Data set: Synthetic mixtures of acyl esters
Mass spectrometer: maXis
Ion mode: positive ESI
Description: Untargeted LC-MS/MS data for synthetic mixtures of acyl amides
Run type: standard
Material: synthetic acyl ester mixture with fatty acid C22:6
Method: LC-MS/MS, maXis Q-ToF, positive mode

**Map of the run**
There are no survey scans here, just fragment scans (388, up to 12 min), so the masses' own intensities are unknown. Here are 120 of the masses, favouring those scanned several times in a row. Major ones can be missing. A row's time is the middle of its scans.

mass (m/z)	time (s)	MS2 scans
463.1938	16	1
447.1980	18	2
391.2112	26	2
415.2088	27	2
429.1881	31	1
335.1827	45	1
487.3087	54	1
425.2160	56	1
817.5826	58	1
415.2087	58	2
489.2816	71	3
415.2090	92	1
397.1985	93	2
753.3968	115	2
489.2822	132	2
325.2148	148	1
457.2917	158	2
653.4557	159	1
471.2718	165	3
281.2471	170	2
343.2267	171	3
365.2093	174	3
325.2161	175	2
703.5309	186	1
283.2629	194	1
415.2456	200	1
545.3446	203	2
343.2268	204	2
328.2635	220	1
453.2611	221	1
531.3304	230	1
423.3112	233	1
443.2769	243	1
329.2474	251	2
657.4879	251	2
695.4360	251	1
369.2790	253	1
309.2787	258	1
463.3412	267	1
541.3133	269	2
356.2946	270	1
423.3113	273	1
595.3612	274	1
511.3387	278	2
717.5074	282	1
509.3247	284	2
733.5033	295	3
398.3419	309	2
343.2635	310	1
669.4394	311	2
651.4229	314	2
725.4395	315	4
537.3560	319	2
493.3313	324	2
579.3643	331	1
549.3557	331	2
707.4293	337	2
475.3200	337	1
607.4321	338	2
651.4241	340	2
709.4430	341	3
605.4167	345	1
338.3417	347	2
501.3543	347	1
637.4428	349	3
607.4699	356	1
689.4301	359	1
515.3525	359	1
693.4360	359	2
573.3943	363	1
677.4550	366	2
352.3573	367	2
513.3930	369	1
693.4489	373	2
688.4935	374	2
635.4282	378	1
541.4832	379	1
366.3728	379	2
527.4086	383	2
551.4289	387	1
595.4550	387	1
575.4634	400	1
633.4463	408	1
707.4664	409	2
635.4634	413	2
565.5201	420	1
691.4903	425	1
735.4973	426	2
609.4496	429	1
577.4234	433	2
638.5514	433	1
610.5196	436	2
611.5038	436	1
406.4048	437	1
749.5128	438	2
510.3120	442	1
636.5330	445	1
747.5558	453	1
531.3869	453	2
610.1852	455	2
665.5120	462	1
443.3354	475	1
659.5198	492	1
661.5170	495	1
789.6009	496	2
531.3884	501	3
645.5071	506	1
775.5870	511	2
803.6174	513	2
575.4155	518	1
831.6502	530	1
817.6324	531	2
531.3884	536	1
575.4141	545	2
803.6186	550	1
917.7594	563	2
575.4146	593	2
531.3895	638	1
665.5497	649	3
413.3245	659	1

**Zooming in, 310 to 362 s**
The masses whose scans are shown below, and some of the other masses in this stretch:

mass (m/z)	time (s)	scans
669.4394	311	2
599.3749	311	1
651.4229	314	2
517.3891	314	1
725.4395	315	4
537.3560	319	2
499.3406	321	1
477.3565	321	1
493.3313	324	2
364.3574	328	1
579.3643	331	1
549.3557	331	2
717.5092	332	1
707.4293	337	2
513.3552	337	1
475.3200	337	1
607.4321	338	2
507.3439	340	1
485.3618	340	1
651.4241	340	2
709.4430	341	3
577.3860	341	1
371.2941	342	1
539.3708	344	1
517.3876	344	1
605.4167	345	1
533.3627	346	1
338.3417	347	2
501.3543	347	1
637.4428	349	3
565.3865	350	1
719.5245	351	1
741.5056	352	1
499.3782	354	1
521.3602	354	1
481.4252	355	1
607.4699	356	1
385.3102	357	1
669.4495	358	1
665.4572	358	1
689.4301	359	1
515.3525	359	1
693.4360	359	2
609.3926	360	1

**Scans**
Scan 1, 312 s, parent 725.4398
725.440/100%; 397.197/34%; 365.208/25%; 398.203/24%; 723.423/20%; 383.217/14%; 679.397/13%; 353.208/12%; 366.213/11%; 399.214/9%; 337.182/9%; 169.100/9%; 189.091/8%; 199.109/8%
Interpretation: By mass alone: 169.100 C13H13+.

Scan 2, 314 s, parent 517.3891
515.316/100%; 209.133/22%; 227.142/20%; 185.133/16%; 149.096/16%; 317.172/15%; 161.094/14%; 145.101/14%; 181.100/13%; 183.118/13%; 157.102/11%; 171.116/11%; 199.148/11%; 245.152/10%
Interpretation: Best ion formula, uncertain: C32H53O5+.

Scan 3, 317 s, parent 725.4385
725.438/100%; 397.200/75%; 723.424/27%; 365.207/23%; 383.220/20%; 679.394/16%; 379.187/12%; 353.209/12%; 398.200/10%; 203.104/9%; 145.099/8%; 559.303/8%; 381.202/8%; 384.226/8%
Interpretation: Neutral losses: C2H6O to 679.394.

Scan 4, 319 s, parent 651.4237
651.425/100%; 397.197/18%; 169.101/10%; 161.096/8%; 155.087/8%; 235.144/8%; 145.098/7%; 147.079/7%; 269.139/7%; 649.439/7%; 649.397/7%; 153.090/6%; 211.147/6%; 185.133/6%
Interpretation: Not annotated.

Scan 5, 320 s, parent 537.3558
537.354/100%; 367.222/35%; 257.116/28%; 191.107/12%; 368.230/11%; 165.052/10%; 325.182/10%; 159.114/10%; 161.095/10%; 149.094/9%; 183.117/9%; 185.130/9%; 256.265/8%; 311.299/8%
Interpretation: Best ion formula, uncertain: C32H50NaO5+.
Fragment ions:
- 537.354 = C32H50NaO5+ (precursor)
- 368.230 = C22H33NaO3+•
- 367.222 = C22H32NaO3+
- 257.116 = C16H17O3+
- 191.107 = C12H15O2+
- 183.117 = C14H15+
- 165.052 = C7H10NaO3+
- 161.095 = C11H13O+

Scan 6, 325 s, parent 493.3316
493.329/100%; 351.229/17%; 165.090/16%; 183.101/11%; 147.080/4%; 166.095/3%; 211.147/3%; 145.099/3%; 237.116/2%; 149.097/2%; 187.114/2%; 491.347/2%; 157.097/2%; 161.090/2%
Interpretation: Best ion formula, uncertain: C32H45O4+.
Fragment ions:
- 493.329 = C32H45O4+ (precursor)
- 351.229 = C24H31O2+
- 211.147 = C16H19+
- 183.101 = C10H15O3+
- 165.090 = C10H13O2+
- 147.080 = C10H11O+

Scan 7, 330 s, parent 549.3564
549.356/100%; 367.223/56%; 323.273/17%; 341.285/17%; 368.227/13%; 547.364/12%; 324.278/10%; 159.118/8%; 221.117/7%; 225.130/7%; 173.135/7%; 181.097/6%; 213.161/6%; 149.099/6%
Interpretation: No annotation.

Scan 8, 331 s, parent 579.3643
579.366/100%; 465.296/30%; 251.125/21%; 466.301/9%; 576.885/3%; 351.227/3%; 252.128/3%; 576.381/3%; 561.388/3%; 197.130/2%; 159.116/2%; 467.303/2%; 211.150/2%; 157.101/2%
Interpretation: By mass alone: 159.116 C12H15+.

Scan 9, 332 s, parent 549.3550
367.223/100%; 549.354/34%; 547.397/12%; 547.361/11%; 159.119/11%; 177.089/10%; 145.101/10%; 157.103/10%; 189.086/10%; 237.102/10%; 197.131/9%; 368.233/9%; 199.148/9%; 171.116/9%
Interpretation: By mass alone: 171.116 C13H15+.

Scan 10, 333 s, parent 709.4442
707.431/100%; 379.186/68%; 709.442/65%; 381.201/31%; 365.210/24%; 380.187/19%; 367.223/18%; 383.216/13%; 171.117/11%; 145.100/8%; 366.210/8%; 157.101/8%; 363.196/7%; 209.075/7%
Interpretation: By mass alone: 171.117 C13H15+.

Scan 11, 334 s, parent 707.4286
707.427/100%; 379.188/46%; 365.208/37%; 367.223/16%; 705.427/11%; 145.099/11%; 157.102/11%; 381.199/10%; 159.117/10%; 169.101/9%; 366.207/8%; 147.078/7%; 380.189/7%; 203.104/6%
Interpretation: Best ion formula, uncertain: C44H60NaO6+.
Fragment ions:
- 707.427 = C44H60NaO6+ (precursor)
- 379.188 = C24H27O4+
- 367.223 = C22H32NaO3+
- 203.104 = C11H16NaO2+
- 169.101 = C13H13+
- 147.078 = C8H12NaO+

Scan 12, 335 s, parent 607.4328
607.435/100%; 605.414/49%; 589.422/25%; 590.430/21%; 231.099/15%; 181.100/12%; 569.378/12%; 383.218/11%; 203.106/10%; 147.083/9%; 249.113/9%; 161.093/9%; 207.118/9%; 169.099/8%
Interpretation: Not annotated.

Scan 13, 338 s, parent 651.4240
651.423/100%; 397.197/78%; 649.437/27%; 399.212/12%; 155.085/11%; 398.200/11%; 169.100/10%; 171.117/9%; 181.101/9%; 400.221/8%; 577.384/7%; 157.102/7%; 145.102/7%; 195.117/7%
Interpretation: By mass alone: 171.117 C13H15+, 169.100 C13H13+, 155.085 C12H11+.

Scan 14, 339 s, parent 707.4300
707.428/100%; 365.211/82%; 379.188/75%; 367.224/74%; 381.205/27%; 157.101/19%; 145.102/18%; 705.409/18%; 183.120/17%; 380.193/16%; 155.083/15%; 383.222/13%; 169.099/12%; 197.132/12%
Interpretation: Best ion formula, uncertain: C44H60NaO6+. This scan alone may not settle the call.
Fragment ions:
- 707.428 = C44H60NaO6+ (precursor)
- 381.205 = C24H29O4+
- 365.211 = C24H29O3+
- 197.132 = C15H17+

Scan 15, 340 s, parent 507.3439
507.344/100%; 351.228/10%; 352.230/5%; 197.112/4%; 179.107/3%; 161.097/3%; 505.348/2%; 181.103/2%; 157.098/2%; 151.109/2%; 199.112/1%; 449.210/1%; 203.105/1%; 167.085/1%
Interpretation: [M+Na]+ of C31H48O4; a weak lead is CCC=CCC=CCC=CCC=CCC=CCC=CCCC(=O)OC(CCCCCC)CC(=O)O or something close to it. This ion alone may not settle the call.
Fragment ions:
- 507.344 = C31H48NaO4+ (precursor)
- 351.228 = C22H32NaO2+
- 203.105 = C13H15O2+
- 199.112 = C14H15O+
- 179.107 = C11H15O2+
- 167.085 = C13H11+
- 151.109 = C8H16NaO+

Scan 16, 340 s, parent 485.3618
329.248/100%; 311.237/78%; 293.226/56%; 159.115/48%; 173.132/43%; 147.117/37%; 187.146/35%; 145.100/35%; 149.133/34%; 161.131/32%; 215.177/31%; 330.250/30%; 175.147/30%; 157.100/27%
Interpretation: Comes out with scan 15, and together they fit one molecule, C31H48O4, as [M+Na]+ there and [M+H]+ here. The ion is then C31H49O4+.
Fragment ions:
- 293.226 = C22H29+
- 175.147 = C13H19+
- 173.132 = C13H17+
- 161.131 = C12H17+
- 159.115 = C12H15+
- 149.133 = C11H17+
- 147.117 = C11H15+

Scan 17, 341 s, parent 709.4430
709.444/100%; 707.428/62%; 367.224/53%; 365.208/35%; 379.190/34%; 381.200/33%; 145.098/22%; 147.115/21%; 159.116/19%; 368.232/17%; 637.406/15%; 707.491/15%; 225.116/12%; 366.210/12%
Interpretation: By mass alone: 159.116 C12H15+, 147.115 C11H15+.

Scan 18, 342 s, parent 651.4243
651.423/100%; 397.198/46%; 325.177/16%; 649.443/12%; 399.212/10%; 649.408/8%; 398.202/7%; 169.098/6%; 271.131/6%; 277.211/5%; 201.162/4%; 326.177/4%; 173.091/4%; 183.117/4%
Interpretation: By mass alone: 173.091 C7H13N2O3+.

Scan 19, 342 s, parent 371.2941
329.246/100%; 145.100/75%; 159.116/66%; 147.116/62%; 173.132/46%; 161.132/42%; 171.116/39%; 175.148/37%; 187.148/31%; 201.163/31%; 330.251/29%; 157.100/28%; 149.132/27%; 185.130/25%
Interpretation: Probably FA 22:6 ester of isopropanol, C25H38O2, as [M+H]+.
Fragment ions:
- 329.246 = C22H33O2+ loss of C3H6
- 201.163 = C15H21+
- 175.148 = C13H19+
- 173.132 = C13H17+
- 171.116 = C13H15+
- 161.132 = C12H17+
- 159.116 = C12H15+
- 149.132 = C11H17+
- 147.116 = C11H15+

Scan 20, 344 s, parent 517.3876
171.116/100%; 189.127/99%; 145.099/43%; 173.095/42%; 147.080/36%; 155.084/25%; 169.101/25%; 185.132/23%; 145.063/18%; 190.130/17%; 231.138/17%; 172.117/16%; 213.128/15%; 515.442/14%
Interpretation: Best ion formula, uncertain: C32H53O5+.
Fragment ions:
- 189.127 = C13H17O+
- 185.132 = C14H17+
- 173.095 = C12H13O+
- 171.116 = C13H15+
- 169.101 = C13H13+
- 155.084 = C12H11+
- 147.080 = C10H11O+

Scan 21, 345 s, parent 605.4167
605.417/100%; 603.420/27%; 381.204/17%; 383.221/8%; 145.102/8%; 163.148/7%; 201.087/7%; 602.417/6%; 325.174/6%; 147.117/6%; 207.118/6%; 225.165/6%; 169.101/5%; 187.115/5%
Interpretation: By mass alone: 169.101 C13H13+, 163.148 C12H19+, 147.117 C11H15+.

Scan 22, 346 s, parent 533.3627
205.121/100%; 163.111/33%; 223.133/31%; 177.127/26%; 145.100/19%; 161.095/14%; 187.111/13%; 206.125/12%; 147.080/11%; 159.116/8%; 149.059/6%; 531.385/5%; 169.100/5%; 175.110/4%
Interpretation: Best ion formula, uncertain: C35H49O4+.
Fragment ions:
- 223.133 = C13H19O3+
- 205.121 = C13H17O2+
- 187.111 = C13H15O+
- 177.127 = C12H17O+
- 175.110 = C12H15O+
- 169.100 = C13H13+
- 163.111 = C11H15O+
- 161.095 = C11H13O+
- 159.116 = C12H15+
- 149.059 = C9H9O2+
- 147.080 = C10H11O+

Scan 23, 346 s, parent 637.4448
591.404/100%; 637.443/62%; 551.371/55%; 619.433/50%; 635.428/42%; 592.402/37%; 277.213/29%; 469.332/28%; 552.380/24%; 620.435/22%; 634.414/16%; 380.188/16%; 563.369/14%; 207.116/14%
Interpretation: Neutral losses: H2O to 619.433.

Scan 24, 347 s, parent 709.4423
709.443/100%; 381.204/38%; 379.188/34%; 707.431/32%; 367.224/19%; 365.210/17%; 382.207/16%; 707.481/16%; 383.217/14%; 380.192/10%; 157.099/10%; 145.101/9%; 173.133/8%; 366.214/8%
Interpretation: Unknown.

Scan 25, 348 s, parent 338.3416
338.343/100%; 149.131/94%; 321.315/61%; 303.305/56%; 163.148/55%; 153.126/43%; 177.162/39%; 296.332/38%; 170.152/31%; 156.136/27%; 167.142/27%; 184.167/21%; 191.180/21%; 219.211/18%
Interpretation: By mass alone: 167.142 C11H19O+.

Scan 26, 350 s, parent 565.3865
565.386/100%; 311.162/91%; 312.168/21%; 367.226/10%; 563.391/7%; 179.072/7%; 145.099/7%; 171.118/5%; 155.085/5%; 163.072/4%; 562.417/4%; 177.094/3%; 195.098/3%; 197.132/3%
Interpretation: Best ion formula, uncertain: C34H54NaO5+. This ion alone may not settle the call.
Fragment ions:
- 565.386 = C34H54NaO5+ (precursor)
- 367.226 = C24H31O3+
- 311.162 = C20H23O3+
- 163.072 = C8H12NaO2+
- 155.085 = C12H11+

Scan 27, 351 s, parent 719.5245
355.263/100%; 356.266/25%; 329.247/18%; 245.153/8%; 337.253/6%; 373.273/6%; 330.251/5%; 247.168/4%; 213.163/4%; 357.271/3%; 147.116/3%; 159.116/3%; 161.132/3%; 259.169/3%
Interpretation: Ion formula C46H71O6+; adduct and structure open.
Fragment ions:
- 373.273 = C24H37O3+
- 355.263 = C24H35O2+
- 329.247 = C22H33O2+
- 245.153 = C16H21O2+

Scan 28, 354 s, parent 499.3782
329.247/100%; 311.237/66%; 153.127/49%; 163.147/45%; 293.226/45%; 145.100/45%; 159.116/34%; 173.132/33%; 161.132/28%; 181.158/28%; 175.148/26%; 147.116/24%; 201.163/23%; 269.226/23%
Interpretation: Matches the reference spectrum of FA 22:6 ester of 3-hydroxydecanoic acid: C32H50O4, ion [M+H]+.
Fragment ions:
- 329.247 = C22H33O2+
- 311.237 = C22H31O+
- 293.226 = C22H29+
- 269.226 = C20H29+
- 201.163 = C15H21+
- 181.158 = C12H21O+
- 175.148 = C13H19+
- 173.132 = C13H17+
- 163.147 = C12H19+
- 161.132 = C12H17+
- 159.116 = C12H15+
- 153.127 = C10H17O+
- 147.116 = C11H15+

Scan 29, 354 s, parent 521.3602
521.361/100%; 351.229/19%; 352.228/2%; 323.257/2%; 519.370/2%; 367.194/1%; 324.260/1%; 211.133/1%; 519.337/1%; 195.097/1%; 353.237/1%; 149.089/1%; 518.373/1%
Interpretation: Elutes with scan 28, and the two masses fit one molecule, C32H50O4, as [M+H]+ there and [M+Na]+ here. Tentatively the lipid FA 22:6 ester of 3-hydroxydecanoic acid (C32H50O4, [M+Na]+). This ion alone may not settle the call.
Fragment ions:
- 521.361 = C32H50NaO4+ (precursor)
- 323.257 = C20H35O3+

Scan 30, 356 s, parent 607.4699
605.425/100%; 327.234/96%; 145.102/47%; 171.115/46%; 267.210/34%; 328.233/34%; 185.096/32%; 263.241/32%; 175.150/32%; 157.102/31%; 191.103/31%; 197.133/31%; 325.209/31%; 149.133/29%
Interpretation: Best ion formula, uncertain: C38H64NaO4+.

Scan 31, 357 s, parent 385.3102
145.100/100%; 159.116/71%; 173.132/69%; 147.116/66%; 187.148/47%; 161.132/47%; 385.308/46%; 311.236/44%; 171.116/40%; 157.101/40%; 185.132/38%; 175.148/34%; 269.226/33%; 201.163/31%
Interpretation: Ion formula C26H41O2+; adduct and structure open.
Fragment ions:
- 385.308 = C26H41O2+ (precursor)
- 311.236 = C22H31O+ loss of C4H10O
- 269.226 = C20H29+
- 201.163 = C15H21+
- 187.148 = C14H19+
- 185.132 = C14H17+
- 175.148 = C13H19+
- 173.132 = C13H17+
- 171.116 = C13H15+
- 161.132 = C12H17+
- 159.116 = C12H15+
- 147.116 = C11H15+

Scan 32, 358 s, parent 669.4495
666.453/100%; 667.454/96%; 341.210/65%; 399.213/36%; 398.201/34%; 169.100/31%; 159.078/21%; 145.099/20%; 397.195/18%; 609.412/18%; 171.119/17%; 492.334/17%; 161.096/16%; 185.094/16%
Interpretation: By mass alone: 169.100 C13H13+.

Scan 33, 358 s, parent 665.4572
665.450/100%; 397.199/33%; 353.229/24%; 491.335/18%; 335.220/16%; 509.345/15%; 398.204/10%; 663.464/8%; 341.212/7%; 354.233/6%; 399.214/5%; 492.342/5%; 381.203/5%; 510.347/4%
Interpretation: Unassigned.

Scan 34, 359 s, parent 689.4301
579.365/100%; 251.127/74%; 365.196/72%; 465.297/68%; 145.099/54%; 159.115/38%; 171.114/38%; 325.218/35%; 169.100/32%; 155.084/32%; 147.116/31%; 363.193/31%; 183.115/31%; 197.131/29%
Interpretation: By mass alone: 169.100 C13H13+, 155.084 C12H11+, 147.116 C11H15+.

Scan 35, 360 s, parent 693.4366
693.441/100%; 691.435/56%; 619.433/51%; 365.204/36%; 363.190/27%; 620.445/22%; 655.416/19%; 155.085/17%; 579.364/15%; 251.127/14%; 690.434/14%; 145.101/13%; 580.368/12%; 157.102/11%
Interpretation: Neutral losses: C2H2O3 to 619.433. By mass alone: 155.085 C12H11+.

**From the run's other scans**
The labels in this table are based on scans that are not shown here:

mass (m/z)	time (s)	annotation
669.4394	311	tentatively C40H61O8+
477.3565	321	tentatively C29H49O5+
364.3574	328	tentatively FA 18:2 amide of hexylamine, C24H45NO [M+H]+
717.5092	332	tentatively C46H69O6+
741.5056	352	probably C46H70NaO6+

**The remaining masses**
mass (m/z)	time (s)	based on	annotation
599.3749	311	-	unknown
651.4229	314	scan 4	unknown
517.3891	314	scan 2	tentatively C32H53O5+
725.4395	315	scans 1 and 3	unknown
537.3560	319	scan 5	tentatively C32H50NaO5+
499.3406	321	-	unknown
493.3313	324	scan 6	tentatively C32H45O4+
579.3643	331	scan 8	unknown
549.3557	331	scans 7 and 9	unknown
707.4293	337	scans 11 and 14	tentatively C44H60NaO6+
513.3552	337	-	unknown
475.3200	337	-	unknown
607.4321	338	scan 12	unknown
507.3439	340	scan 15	tentatively CCC=CCC=CCC=CCC=CCC=CCC=CCCC(=O)OC(CCCCCC)CC(=O)O or an isomer, C31H48O4 [M+Na]+
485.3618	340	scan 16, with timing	probably [M+H]+ of the molecule that gives 507.3439 (C31H48O4)
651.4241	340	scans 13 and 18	unknown
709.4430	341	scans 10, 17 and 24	unknown
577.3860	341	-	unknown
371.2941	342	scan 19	likely FA 22:6 ester of isopropanol, C25H38O2 [M+H]+
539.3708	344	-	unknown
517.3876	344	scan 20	tentatively C32H53O5+
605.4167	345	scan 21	unknown
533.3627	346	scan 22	tentatively C35H49O4+
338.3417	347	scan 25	unknown
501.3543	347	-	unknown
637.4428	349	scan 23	unknown
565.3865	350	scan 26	tentatively C34H54NaO5+
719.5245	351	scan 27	C46H71O6+
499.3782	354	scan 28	putatively FA 22:6 ester of 3-hydroxydecanoic acid, C32H50O4 [M+H]+
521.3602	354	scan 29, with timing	probably [M+Na]+ of the molecule that gives 499.3782 (putatively FA 22:6 ester of 3-hydroxydecanoic acid)
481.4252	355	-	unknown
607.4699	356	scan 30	tentatively C38H64NaO4+
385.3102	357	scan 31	C26H41O2+
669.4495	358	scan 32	unknown
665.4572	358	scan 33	unknown
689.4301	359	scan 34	unknown
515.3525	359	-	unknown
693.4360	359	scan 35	unknown
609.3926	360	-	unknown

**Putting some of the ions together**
- At 340 s, 2 masses probably come from one molecule, tentatively CCC=CCC=CCC=CCC=CCC=CCC=CCCC(=O)OC(CCCCCC)CC(=O)O or an isomer (C31H48O4): 507.3439 [M+Na]+ and 485.3618 [M+H]+.
- At 354 s, 2 masses probably come from one molecule, putatively FA 22:6 ester of 3-hydroxydecanoic acid (C32H50O4): 499.3782 [M+H]+ and 521.3602 [M+Na]+.